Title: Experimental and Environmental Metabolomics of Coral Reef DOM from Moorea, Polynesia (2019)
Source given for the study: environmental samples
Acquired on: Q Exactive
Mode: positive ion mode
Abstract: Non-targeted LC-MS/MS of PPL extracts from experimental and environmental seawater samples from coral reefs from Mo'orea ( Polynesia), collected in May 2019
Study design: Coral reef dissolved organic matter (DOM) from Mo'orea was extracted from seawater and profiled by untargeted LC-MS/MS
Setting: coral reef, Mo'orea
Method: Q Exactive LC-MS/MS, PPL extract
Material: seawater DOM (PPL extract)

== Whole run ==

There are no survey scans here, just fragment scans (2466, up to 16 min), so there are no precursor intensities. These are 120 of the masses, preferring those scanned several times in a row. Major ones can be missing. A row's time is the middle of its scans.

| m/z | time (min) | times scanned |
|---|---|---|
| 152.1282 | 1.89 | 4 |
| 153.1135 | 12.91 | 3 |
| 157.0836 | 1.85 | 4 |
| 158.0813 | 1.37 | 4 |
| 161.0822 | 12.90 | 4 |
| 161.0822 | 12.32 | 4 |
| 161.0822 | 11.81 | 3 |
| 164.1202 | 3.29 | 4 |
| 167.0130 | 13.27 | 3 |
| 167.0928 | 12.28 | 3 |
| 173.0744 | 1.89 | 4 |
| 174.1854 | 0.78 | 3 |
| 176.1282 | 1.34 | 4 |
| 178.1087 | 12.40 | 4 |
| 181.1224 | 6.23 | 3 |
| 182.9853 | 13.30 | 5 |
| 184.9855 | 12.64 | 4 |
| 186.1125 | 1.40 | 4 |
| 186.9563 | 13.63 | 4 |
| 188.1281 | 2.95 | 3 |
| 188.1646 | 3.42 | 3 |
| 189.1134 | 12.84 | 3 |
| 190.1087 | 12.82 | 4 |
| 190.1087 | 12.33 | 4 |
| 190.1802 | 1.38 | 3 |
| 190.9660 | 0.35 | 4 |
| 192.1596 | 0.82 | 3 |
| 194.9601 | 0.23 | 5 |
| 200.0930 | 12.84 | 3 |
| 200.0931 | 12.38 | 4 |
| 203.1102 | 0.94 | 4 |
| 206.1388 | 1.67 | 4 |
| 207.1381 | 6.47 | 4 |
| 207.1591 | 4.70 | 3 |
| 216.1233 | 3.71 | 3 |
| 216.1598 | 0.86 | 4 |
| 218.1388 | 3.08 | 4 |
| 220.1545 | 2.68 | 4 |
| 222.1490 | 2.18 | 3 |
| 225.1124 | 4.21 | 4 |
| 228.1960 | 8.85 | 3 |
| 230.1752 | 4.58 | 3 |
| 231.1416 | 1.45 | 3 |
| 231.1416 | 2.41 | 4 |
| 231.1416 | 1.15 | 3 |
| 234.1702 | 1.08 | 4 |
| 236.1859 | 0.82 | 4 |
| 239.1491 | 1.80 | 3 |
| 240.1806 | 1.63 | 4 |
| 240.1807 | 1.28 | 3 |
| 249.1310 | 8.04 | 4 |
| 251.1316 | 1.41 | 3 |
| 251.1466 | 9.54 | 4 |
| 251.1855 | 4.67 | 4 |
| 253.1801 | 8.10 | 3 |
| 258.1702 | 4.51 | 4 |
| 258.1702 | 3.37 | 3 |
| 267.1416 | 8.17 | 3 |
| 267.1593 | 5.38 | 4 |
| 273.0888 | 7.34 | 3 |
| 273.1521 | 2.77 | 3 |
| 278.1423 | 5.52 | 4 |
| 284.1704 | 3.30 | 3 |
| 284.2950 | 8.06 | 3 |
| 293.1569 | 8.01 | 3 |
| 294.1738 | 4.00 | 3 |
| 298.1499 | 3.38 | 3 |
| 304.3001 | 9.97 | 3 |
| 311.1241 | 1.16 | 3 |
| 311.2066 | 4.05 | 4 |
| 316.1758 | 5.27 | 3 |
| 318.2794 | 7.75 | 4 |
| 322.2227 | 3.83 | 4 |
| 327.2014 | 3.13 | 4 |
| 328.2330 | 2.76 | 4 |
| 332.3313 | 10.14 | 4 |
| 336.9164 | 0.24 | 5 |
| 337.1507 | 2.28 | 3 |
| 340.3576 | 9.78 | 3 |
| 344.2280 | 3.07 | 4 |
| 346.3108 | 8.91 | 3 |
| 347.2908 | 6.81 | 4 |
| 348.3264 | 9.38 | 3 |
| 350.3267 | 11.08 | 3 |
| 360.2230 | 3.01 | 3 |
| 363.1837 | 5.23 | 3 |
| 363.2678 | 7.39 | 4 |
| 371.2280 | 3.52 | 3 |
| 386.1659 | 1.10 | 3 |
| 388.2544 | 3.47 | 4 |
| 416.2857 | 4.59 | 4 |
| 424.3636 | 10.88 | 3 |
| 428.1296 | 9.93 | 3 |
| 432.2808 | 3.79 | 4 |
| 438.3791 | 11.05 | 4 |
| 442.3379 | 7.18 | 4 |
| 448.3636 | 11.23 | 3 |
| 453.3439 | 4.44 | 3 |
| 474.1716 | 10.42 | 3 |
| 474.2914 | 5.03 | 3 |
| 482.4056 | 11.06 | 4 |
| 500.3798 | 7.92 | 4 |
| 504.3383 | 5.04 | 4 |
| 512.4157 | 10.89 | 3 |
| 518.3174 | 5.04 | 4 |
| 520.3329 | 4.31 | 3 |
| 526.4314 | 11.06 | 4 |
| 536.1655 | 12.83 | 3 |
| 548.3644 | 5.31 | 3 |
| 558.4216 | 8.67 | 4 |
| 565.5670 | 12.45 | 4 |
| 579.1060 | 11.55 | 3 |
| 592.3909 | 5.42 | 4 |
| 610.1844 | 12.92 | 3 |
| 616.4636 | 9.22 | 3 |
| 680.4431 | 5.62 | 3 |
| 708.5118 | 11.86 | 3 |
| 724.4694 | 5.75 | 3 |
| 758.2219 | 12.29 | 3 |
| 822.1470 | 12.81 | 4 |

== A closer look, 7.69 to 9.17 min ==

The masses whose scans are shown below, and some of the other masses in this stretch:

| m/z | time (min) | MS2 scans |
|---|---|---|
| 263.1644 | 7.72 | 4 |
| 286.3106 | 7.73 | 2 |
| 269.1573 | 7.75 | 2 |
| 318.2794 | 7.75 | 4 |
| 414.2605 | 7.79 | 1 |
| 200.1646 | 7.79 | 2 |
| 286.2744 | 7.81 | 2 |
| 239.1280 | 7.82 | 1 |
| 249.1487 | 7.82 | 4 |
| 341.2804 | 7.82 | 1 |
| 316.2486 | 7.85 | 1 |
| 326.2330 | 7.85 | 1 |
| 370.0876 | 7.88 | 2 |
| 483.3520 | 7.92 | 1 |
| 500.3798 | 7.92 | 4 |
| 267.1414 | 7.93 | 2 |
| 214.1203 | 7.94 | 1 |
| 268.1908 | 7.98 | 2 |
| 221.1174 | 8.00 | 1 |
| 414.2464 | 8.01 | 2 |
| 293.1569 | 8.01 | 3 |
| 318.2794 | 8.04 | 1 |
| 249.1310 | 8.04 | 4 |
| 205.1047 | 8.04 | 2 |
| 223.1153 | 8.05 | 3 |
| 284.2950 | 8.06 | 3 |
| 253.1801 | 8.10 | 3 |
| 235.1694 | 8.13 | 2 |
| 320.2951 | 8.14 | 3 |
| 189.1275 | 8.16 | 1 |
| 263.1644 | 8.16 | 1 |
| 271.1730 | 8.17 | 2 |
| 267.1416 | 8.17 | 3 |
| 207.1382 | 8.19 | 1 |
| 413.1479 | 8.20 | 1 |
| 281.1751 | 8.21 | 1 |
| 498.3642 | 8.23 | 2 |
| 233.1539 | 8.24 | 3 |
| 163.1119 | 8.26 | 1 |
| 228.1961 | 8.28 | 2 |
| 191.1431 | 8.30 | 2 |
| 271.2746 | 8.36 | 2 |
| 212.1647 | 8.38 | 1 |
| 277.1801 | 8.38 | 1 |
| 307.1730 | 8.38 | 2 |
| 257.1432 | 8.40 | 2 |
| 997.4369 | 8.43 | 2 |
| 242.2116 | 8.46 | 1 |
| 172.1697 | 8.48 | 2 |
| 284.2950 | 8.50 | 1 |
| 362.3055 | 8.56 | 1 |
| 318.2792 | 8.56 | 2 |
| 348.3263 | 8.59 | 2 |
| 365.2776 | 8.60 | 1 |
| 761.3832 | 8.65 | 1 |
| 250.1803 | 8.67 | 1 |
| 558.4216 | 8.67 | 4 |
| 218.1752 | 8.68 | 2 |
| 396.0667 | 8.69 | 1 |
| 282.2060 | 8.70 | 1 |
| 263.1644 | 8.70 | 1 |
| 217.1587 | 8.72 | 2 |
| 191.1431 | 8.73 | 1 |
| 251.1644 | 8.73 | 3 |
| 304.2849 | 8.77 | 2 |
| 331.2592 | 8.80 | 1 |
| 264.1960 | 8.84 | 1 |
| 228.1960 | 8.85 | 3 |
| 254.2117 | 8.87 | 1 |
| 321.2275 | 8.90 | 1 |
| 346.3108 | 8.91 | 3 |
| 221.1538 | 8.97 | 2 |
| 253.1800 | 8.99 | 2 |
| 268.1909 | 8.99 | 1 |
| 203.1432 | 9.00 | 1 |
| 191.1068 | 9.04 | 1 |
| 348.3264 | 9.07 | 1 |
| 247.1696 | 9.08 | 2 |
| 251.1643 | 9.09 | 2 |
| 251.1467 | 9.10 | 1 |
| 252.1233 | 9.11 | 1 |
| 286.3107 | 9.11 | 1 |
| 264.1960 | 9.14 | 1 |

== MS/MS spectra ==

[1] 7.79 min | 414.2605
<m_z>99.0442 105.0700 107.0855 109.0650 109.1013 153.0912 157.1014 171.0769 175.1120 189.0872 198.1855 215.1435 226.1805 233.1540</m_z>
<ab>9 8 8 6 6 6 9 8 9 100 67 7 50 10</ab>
Tentative composition C20H36N3O6+.
Annotated peaks: 233.1540 = C15H21O2+; 226.1805 = C13H24NO2+; 215.1435 = C15H19O+; 198.1855 = C12H24NO+; 189.0872 = C7H13N2O4+; 175.1120 = C12H15O+; 171.0769 = C7H11N2O3+; 157.1014 = C12H13+; 153.0912 = C9H13O2+; 109.1013 = C8H13+; 109.0650 = C7H9O+; 107.0855 = C8H11+; 105.0700 = C8H9+; 99.0442 = C5H7O2+

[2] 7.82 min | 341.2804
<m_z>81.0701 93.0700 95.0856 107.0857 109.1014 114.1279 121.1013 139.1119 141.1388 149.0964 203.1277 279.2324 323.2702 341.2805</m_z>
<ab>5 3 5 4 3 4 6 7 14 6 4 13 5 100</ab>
C19H37N2O3+ fits the precursor's mass; [M+H]+ of C19H36N2O3. Structure not assigned.
Annotated peaks: 341.2805 = C19H37N2O3+ (precursor); 323.2702 = C19H35N2O2+; 279.2324 = C18H31O2+; 149.0964 = C10H13O+; 141.1388 = C8H17N2+; 139.1119 = C9H15O+; 121.1013 = C9H13+; 114.1279 = C7H16N+; 109.1014 = C8H13+; 107.0857 = C8H11+; 95.0856 = C7H11+; 93.0700 = C7H9+; 81.0701 = C6H9+

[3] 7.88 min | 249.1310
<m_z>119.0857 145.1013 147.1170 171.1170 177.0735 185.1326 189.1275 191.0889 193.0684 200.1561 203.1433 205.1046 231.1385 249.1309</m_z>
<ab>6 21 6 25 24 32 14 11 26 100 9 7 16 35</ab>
Tentative composition C15H21OS+.
Annotated peaks: 249.1309 = C15H21OS+ (precursor); 205.1046 = C13H17S+; 203.1433 = C14H19O+; 200.1561 = C15H20+•; 193.0684 = C11H13OS+; 191.0889 = C12H15S+; 189.1275 = C13H17O+; 185.1326 = C14H17+; 177.0735 = C11H13S+; 171.1170 = C13H15+; 147.1170 = C11H15+; 145.1013 = C11H13+; 119.0857 = C9H11+

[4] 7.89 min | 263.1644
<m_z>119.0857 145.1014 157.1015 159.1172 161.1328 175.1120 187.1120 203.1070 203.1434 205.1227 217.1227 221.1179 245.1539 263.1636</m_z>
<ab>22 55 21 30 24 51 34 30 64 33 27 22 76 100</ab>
The ion is C16H23O3+.
Annotated peaks: 263.1636 = C16H23O3+ (precursor); 245.1539 = C16H21O2+; 221.1179 = C13H17O3+; 217.1227 = C14H17O2+; 205.1227 = C13H17O2+; 203.1434 = C14H19O+; 203.1070 = C13H15O2+; 187.1120 = C13H15O+; 175.1120 = C12H15O+; 161.1328 = C12H17+; 159.1172 = C12H15+; 157.1015 = C12H13+; 145.1014 = C11H13+; 119.0857 = C9H11+

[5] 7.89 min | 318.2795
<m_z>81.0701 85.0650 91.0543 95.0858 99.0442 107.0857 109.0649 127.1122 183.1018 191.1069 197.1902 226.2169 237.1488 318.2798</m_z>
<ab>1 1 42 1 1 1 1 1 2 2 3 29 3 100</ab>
C21H36NO+; most likely C21H36NO as [M]+. No structure assigned.
Structure candidates for C21H36NO [M]+, most likely first: CC(=O)CCCCCCCCCC[N+](C)(C)Cc1ccccc1 (in silico): 0.18; something else: 0.82
Annotated peaks: 318.2798 = C21H36NO+ (precursor); 226.2169 = C14H28NO+; 197.1902 = C13H25O+; 91.0543 = C7H7+

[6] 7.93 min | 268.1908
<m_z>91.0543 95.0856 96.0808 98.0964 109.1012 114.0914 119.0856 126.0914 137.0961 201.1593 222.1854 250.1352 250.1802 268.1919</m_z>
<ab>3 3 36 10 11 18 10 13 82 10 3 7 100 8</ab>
The ion is C15H26NO3+.
Structure candidates for C15H25NO3 [M+H]+, most likely first: 2-[1-[(2-oxoazepan-1-yl)methyl]cyclohexyl]acetic acid, O=C(O)CC1(CN2CCCCCC2=O)CCCCC1: 0.25; something else: 0.75
Annotated peaks: 268.1919 = C15H26NO3+ (precursor); 250.1802 = C15H24NO2+; 137.0961 = C9H13O+; 126.0914 = C7H12NO+; 119.0856 = C9H11+; 114.0914 = C6H12NO+; 109.1012 = C8H13+; 98.0964 = C6H12N+; 96.0808 = C6H10N+

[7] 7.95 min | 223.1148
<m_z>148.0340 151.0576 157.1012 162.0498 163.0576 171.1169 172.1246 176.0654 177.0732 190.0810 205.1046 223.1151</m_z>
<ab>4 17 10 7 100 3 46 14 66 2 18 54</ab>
C13H19OS+; most likely C13H18OS as [M+H]+. No structure assigned.
Annotated peaks: 223.1151 = C13H19OS+ (precursor); 205.1046 = C13H17S+; 177.0732 = C11H13S+; 176.0654 = C11H12S+•; 172.1246 = C13H16+•; 163.0576 = C10H11S+; 157.1012 = C12H13+; 151.0576 = C9H11S+

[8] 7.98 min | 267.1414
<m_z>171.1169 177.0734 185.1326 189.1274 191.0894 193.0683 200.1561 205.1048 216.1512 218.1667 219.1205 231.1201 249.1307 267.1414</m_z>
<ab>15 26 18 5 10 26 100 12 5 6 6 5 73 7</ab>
The ion is C15H23O2S+.
Annotated peaks: 267.1414 = C15H23O2S+ (precursor); 249.1307 = C15H21OS+; 231.1201 = C15H19S+; 219.1205 = C14H19S+; 205.1048 = C13H17S+; 200.1561 = C15H20+•; 193.0683 = C11H13OS+; 191.0894 = C12H15S+; 189.1274 = C13H17O+; 185.1326 = C14H17+; 177.0734 = C11H13S+; 171.1169 = C13H15+

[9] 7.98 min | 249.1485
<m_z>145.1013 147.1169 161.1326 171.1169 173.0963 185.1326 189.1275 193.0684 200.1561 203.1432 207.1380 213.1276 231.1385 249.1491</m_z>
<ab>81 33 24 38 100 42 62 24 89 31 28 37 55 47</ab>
The ion is C15H21O3+.
Annotated peaks: 249.1491 = C15H21O3+ (precursor); 231.1385 = C15H19O2+; 213.1276 = C15H17O+; 207.1380 = C13H19O2+; 203.1432 = C14H19O+; 189.1275 = C13H17O+; 185.1326 = C14H17+; 173.0963 = C12H13O+; 171.1169 = C13H15+; 161.1326 = C12H17+; 147.1169 = C11H15+; 145.1013 = C11H13+

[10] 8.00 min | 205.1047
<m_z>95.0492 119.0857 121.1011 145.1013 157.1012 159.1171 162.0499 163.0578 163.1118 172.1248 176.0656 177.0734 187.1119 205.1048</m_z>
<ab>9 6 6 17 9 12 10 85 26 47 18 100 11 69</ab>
Appears at about the same time as scan 7, and the two masses fit one molecule, C13H18OS, as [M+H]+ there and [M+H-H2O]+ here. So this ion is probably C13H17S+.
Annotated peaks: 205.1048 = C13H17S+ (precursor); 177.0734 = C11H13S+; 176.0656 = C11H12S+•; 172.1248 = C13H16+•; 163.0578 = C10H11S+; 159.1171 = C12H15+; 157.1012 = C12H13+; 145.1013 = C11H13+; 121.1011 = C9H13+; 119.0857 = C9H11+

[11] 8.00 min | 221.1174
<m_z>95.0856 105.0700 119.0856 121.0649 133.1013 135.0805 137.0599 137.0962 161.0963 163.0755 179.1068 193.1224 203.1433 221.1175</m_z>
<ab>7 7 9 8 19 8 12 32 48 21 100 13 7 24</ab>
C13H17O3+; most likely C13H16O3 as [M+H]+. No structure assigned.
Structure candidates for C13H16O3 [M+H]+, most likely first: CC(=O)C=CC12OC1(C)C=CC(=O)C2(C)C: 0.21; something else: 0.79
Annotated peaks: 221.1175 = C13H17O3+ (precursor); 193.1224 = C12H17O2+; 179.1068 = C11H15O2+; 163.0755 = C10H11O2+; 161.0963 = C11H13O+; 137.0962 = C9H13O+; 137.0599 = C8H9O2+; 135.0805 = C9H11O+; 133.1013 = C10H13+; 121.0649 = C8H9O+; 119.0856 = C9H11+; 105.0700 = C8H9+; 95.0856 = C7H11+

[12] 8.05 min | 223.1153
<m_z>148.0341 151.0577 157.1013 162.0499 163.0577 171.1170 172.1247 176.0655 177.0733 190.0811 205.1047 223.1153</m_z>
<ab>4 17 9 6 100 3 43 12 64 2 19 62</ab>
The ion is C13H19OS+.
Annotated peaks: 223.1153 = C13H19OS+ (precursor); 205.1047 = C13H17S+; 177.0733 = C11H13S+; 176.0655 = C11H12S+•; 172.1247 = C13H16+•; 163.0577 = C10H11S+; 157.1013 = C12H13+; 151.0577 = C9H11S+

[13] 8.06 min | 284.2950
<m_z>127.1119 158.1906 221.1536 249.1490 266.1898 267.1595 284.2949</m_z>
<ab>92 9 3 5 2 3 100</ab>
The ion is C18H38NO+.
Annotated peaks: 284.2949 = C18H38NO+ (precursor); 158.1906 = C10H24N+; 127.1119 = C8H15O+

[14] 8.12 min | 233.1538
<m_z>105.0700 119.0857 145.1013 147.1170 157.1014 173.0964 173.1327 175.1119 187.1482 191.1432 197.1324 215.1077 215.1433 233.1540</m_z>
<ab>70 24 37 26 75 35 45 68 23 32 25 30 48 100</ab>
The ion is C15H21O2+.
Annotated peaks: 233.1540 = C15H21O2+ (precursor); 215.1433 = C15H19O+; 197.1324 = C15H17+; 191.1432 = C13H19O+; 187.1482 = C14H19+; 175.1119 = C12H15O+; 173.1327 = C13H17+; 173.0964 = C12H13O+; 157.1014 = C12H13+; 147.1170 = C11H15+; 145.1013 = C11H13+; 119.0857 = C9H11+; 105.0700 = C8H9+

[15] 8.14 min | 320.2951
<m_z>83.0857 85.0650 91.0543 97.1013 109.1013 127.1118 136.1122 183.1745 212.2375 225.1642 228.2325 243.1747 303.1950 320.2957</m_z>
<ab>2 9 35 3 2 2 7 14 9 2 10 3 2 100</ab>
The ion is C21H38NO+. Likely class: Benzene and substituted derivatives.
Annotated peaks: 320.2957 = C21H38NO+ (precursor); 228.2325 = C14H30NO+; 212.2375 = C14H30N+; 183.1745 = C12H23O+; 136.1122 = C9H14N+; 127.1118 = C8H15O+; 109.1013 = C8H13+; 97.1013 = C7H13+; 91.0543 = C7H7+; 85.0650 = C5H9O+; 83.0857 = C6H11+

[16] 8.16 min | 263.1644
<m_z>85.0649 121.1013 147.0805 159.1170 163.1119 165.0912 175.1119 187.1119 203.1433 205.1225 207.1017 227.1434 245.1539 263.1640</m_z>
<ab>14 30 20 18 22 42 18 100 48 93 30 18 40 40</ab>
The ion is C16H23O3+.
Annotated peaks: 263.1640 = C16H23O3+ (precursor); 245.1539 = C16H21O2+; 227.1434 = C16H19O+; 207.1017 = C12H15O3+; 205.1225 = C13H17O2+; 203.1433 = C14H19O+; 187.1119 = C13H15O+; 175.1119 = C12H15O+; 165.0912 = C10H13O2+; 163.1119 = C11H15O+; 159.1170 = C12H15+; 147.0805 = C10H11O+; 121.1013 = C9H13+; 85.0649 = C5H9O+

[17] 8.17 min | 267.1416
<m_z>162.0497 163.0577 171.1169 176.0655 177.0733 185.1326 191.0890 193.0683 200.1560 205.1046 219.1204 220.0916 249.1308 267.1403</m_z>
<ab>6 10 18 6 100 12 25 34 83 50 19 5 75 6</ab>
The ion is C15H23O2S+.
Annotated peaks: 267.1403 = C15H23O2S+ (precursor); 249.1308 = C15H21OS+; 219.1204 = C14H19S+; 205.1046 = C13H17S+; 200.1560 = C15H20+•; 193.0683 = C11H13OS+; 191.0890 = C12H15S+; 185.1326 = C14H17+; 177.0733 = C11H13S+; 171.1169 = C13H15+; 163.0577 = C10H11S+

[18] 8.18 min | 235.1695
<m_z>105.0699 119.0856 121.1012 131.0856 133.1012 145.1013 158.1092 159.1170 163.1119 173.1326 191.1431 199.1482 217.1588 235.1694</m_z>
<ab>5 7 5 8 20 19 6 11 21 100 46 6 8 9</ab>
The ion is C15H23O2+.
Annotated peaks: 235.1694 = C15H23O2+ (precursor); 217.1588 = C15H21O+; 199.1482 = C15H19+; 191.1431 = C13H19O+; 173.1326 = C13H17+; 163.1119 = C11H15O+; 159.1170 = C12H15+; 145.1013 = C11H13+; 133.1012 = C10H13+; 131.0856 = C10H11+; 121.1012 = C9H13+; 119.0856 = C9H11+; 105.0699 = C8H9+

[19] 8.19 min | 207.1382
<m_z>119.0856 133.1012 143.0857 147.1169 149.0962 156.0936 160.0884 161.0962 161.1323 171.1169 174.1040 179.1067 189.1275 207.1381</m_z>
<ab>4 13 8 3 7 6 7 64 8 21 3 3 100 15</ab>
C13H19O2+; most likely C13H18O2 as [M+H]+. No structure assigned.
Annotated peaks: 207.1381 = C13H19O2+ (precursor); 189.1275 = C13H17O+; 171.1169 = C13H15+; 161.1323 = C12H17+; 161.0962 = C11H13O+; 149.0962 = C10H13O+; 143.0857 = C11H11+; 133.1012 = C10H13+

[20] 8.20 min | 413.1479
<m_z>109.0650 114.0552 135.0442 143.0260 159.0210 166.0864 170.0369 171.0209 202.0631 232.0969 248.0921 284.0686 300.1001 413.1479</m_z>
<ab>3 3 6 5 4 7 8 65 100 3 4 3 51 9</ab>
By mass alone: 166.0864 C9H12NO2+. Tentative formulas, best first: C19H26ClN2O6+, score 0.19.

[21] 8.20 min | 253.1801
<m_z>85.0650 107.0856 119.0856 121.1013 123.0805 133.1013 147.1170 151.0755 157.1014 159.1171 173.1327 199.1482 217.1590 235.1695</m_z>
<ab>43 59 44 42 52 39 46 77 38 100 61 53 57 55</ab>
C15H25O3+; most likely C15H24O3 as [M+H]+. No structure assigned.
Annotated peaks: 235.1695 = C15H23O2+; 217.1590 = C15H21O+; 199.1482 = C15H19+; 173.1327 = C13H17+; 159.1171 = C12H15+; 157.1014 = C12H13+; 151.0755 = C9H11O2+; 147.1170 = C11H15+; 133.1013 = C10H13+; 123.0805 = C8H11O+; 121.1013 = C9H13+; 119.0856 = C9H11+; 107.0856 = C8H11+; 85.0650 = C5H9O+

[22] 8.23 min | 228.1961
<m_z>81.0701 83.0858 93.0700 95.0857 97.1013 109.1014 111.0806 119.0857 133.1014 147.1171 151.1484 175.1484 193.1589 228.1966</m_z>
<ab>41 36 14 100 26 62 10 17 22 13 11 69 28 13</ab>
The ion is C13H26NO2+.
Annotated peaks: 228.1966 = C13H26NO2+ (precursor); 193.1589 = C13H21O+; 175.1484 = C13H19+; 151.1484 = C11H19+; 147.1171 = C11H15+; 133.1014 = C10H13+; 119.0857 = C9H11+; 111.0806 = C7H11O+; 109.1014 = C8H13+; 97.1013 = C7H13+; 95.0857 = C7H11+; 93.0700 = C7H9+; 83.0858 = C6H11+; 81.0701 = C6H9+

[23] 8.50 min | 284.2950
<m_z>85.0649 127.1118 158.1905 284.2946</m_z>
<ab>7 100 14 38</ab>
The ion is C18H38NO+.
Annotated peaks: 284.2946 = C18H38NO+ (precursor); 158.1905 = C10H24N+; 127.1118 = C8H15O+; 85.0649 = C5H9O+

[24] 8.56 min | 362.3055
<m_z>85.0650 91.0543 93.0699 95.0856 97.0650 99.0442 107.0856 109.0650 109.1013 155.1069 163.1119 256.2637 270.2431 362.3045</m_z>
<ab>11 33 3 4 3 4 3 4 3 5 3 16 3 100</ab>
Tentative composition C23H40NO2+.
Annotated peaks: 362.3045 = C23H40NO2+ (precursor); 270.2431 = C16H32NO2+; 256.2637 = C16H34NO+; 163.1119 = C11H15O+; 155.1069 = C9H15O2+; 109.1013 = C8H13+; 109.0650 = C7H9O+; 107.0856 = C8H11+; 99.0442 = C5H7O2+; 97.0650 = C6H9O+; 95.0856 = C7H11+; 93.0699 = C7H9+; 91.0543 = C7H7+; 85.0650 = C5H9O+

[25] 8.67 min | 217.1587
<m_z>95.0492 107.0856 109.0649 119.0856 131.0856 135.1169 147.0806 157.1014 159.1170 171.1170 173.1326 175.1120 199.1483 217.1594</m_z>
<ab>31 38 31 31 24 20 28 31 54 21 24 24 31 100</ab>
The ion is C15H21O+.
Annotated peaks: 217.1594 = C15H21O+ (precursor); 199.1483 = C15H19+; 175.1120 = C12H15O+; 173.1326 = C13H17+; 171.1170 = C13H15+; 159.1170 = C12H15+; 157.1014 = C12H13+; 147.0806 = C10H11O+; 135.1169 = C10H15+; 131.0856 = C10H11+; 119.0856 = C9H11+; 109.0649 = C7H9O+; 107.0856 = C8H11+; 95.0492 = C6H7O+

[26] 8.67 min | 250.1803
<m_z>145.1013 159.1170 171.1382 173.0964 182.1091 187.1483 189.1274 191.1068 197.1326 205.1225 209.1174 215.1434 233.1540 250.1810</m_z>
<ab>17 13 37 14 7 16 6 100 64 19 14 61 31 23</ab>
C15H24NO2+; most likely C15H20O2 as [M+NH4]+. No structure assigned.
Annotated peaks: 250.1810 = C15H24NO2+ (precursor); 233.1540 = C15H21O2+; 215.1434 = C15H19O+; 205.1225 = C13H17O2+; 197.1326 = C15H17+; 191.1068 = C12H15O2+; 189.1274 = C13H17O+; 187.1483 = C14H19+; 173.0964 = C12H13O+; 171.1382 = C10H19O2+; 159.1170 = C12H15+; 145.1013 = C11H13+

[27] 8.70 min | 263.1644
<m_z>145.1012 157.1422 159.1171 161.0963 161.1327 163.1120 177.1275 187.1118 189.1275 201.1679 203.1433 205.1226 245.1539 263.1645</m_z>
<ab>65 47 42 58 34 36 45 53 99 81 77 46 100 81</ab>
The ion is C16H23O3+.
Annotated peaks: 263.1645 = C16H23O3+ (precursor); 245.1539 = C16H21O2+; 205.1226 = C13H17O2+; 203.1433 = C14H19O+; 189.1275 = C13H17O+; 187.1118 = C13H15O+; 177.1275 = C12H17O+; 163.1120 = C11H15O+; 161.1327 = C12H17+; 161.0963 = C11H13O+; 159.1171 = C12H15+; 145.1012 = C11H13+

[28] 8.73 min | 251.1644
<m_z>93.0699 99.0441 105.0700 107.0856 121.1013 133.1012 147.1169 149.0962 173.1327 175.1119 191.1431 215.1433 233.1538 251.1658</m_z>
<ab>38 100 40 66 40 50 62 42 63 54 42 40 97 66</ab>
C15H23O3+; most likely C15H22O3 as [M+H]+. No structure assigned.
Annotated peaks: 251.1658 = C15H23O3+ (precursor); 233.1538 = C15H21O2+; 215.1433 = C15H19O+; 191.1431 = C13H19O+; 175.1119 = C12H15O+; 173.1327 = C13H17+; 149.0962 = C10H13O+; 147.1169 = C11H15+; 133.1012 = C10H13+; 121.1013 = C9H13+; 107.0856 = C8H11+; 105.0700 = C8H9+; 99.0441 = C5H7O2+; 93.0699 = C7H9+

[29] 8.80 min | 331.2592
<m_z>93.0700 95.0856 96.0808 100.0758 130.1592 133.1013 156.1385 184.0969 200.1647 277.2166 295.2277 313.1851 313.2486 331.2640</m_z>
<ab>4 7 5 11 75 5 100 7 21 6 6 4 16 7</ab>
C17H35N2O4+; most likely C17H34N2O4 as [M+H]+. No structure assigned.
Annotated peaks: 313.2486 = C17H33N2O3+; 200.1647 = C11H22NO2+; 156.1385 = C9H18NO+; 133.1013 = C10H13+; 130.1592 = C8H20N+; 100.0758 = C5H10NO+; 96.0808 = C6H10N+; 95.0856 = C7H11+; 93.0700 = C7H9+

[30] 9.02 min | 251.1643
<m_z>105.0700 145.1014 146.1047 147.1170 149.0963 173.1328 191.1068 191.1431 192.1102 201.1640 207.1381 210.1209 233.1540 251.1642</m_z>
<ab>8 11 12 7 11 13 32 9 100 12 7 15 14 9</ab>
C15H23O3+; most likely C15H22O3 as [M+H]+. No structure assigned. Some main peaks are unassigned, so the spectrum may be mixed.

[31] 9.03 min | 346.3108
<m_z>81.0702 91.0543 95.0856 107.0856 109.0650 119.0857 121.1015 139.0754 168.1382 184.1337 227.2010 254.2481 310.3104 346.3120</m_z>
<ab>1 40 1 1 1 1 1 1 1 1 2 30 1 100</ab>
Tentatively CC(=O)CCCCCCCCCCCC[N+](C)(C)Cc1ccccc1 or a related isomer (C23H40NO, [M]+).
Annotated peaks: 346.3120 = C23H40NO+ (precursor); 254.2481 = C16H32NO+; 91.0543 = C7H7+

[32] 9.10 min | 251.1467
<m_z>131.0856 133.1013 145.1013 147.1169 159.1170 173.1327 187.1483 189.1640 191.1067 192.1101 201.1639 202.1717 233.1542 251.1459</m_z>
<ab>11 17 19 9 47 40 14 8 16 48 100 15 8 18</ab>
Tentative composition C15H23OS+.
Annotated peaks: 251.1459 = C15H23OS+ (precursor); 202.1717 = C15H22+•; 201.1639 = C15H21+; 189.1640 = C14H21+; 187.1483 = C14H19+; 173.1327 = C13H17+; 159.1170 = C12H15+; 147.1169 = C11H15+; 145.1013 = C11H13+; 133.1013 = C10H13+; 131.0856 = C10H11+

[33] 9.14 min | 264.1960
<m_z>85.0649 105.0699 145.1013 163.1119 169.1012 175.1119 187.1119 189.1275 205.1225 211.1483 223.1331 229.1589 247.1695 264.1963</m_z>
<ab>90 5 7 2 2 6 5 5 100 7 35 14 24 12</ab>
C16H26NO2+; most likely C16H22O2 as [M+NH4]+. No structure assigned.
Structure candidates for C16H22O2 [M+NH4]+, most likely first: CC(=O)CCCc1ccc(CCCC(C)=O)cc1 (in silico): 0.12; something else: 0.88
Annotated peaks: 264.1963 = C16H26NO2+ (precursor); 247.1695 = C16H23O2+; 229.1589 = C16H21O+; 211.1483 = C16H19+; 205.1225 = C13H17O2+; 189.1275 = C13H17O+; 187.1119 = C13H15O+; 175.1119 = C12H15O+; 145.1013 = C11H13+; 105.0699 = C8H9+; 85.0649 = C5H9O+

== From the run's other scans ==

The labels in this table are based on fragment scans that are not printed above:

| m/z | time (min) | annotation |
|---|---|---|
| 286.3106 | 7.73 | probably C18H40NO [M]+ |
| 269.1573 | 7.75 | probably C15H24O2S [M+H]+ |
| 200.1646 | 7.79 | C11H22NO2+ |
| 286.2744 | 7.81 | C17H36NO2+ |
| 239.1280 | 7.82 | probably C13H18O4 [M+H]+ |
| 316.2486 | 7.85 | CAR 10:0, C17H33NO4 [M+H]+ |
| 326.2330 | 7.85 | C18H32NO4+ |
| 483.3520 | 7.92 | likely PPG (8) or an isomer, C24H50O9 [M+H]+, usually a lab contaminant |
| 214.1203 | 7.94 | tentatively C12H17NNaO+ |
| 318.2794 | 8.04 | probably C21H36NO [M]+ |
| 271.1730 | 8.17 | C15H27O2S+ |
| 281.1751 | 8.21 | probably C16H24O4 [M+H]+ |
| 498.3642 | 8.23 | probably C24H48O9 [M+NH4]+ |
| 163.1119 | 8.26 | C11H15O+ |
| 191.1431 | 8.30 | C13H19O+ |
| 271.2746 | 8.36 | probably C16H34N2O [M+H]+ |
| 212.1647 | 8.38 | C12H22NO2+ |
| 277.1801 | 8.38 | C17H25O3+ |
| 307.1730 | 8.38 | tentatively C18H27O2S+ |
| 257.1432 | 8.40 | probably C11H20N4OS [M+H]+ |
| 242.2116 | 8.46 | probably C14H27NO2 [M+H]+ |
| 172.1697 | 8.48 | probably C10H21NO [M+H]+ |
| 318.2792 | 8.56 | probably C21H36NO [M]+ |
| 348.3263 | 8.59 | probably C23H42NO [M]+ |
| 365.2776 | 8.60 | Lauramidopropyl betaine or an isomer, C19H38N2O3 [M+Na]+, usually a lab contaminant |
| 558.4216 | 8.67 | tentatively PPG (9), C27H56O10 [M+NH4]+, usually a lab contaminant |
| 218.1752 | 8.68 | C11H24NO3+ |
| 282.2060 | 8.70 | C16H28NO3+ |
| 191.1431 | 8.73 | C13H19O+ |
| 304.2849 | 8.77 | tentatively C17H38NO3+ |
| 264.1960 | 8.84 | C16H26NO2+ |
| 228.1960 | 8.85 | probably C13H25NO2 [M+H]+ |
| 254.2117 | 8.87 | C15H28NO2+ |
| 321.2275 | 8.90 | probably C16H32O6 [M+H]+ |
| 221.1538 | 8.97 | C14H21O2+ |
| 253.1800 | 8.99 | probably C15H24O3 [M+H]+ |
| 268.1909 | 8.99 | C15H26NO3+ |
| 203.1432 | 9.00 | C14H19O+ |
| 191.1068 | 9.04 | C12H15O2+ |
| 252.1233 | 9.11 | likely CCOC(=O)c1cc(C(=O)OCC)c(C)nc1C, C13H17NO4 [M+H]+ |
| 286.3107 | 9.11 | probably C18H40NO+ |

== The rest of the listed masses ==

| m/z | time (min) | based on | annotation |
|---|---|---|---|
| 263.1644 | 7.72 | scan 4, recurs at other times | C16H23O3+ (perhaps background, or a peak's tail) |
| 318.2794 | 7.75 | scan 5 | probably C21H36NO [M]+ |
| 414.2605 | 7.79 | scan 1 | tentatively C20H36N3O6+ |
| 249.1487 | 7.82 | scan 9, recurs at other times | C15H21O3+ (perhaps background, or a peak's tail) |
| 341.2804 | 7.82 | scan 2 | probably C19H36N2O3 [M+H]+ |
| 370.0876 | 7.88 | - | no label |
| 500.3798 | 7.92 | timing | probably [M+NH4]+ of the molecule that gives 483.3520 (likely PPG (8) or an isomer), usually a lab contaminant |
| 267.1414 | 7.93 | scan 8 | C15H23O2S+ |
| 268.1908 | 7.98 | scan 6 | C15H26NO3+ |
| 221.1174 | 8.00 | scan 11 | probably C13H16O3 [M+H]+ |
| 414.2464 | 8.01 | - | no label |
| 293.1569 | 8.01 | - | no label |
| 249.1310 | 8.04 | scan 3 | tentatively C15H21OS+ |
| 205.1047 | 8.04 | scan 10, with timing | probably [M+H-H2O]+ of the molecule that gives 223.1153 (C13H18OS) |
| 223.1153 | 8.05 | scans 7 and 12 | probably C13H18OS [M+H]+ |
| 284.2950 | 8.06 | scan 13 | C18H38NO+ |
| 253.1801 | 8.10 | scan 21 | probably C15H24O3 [M+H]+ |
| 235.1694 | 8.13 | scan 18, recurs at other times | C15H23O2+ (perhaps background, or a peak's tail) |
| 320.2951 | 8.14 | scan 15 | C21H38NO+ |
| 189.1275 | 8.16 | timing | probably [M+H-H2O]+ of the molecule that gives 207.1382 (C13H18O2) |
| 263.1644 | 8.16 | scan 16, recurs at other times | C16H23O3+ (perhaps background, or a peak's tail) |
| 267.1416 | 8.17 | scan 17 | C15H23O2S+ |
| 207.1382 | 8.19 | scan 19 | probably C13H18O2 [M+H]+ |
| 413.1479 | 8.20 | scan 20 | no label |
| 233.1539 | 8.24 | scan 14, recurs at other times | C15H21O2+ (perhaps background, or a peak's tail) |
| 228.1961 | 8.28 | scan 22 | C13H26NO2+ |
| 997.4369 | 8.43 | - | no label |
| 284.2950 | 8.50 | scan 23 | C18H38NO+ |
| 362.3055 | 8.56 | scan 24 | tentatively C23H40NO2+ |
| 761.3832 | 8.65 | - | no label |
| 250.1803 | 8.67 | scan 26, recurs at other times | probably C15H20O2 [M+NH4]+ (perhaps background, or a peak's tail) |
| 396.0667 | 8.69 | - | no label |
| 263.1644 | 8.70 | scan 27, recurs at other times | C16H23O3+ (perhaps background, or a peak's tail) |
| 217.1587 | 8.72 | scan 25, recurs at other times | C15H21O+ (perhaps background, or a peak's tail) |
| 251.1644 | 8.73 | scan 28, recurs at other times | probably C15H22O3 [M+H]+ (perhaps background, or a peak's tail) |
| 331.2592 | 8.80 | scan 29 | probably C17H34N2O4 [M+H]+ |
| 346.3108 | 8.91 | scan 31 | tentatively CC(=O)CCCCCCCCCCCC[N+](C)(C)Cc1ccccc1 or an isomer, C23H40NO [M]+, usually a lab contaminant |
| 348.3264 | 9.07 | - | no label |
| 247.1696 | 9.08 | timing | probably [M+H]+ of the molecule that gives 264.1960 (C16H22O2) |
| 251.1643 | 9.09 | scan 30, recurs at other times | probably C15H22O3 [M+H]+ (the spectrum may be mixed) (perhaps background, or a peak's tail) |
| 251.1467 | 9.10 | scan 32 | tentatively C15H23OS+ |
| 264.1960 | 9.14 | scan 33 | probably C16H22O2 [M+NH4]+ |

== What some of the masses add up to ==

- At 7.92 min, 2 masses probably come from one molecule, likely PPG (8) or an isomer (C24H50O9), usually a lab contaminant: 483.3520 [M+H]+ and 500.3798 [M+NH4]+.
- At 8.05 min, 2 masses probably come from one molecule, C13H18OS: 223.1153 [M+H]+ and 205.1047 [M+H-H2O]+.
- At 8.19 min, 2 masses probably come from one molecule, C13H18O2: 207.1382 [M+H]+ and 189.1275 [M+H-H2O]+.
- At 9.14 min, 2 masses probably come from one molecule, C16H22O2: 264.1960 [M+NH4]+ and 247.1696 [M+H]+.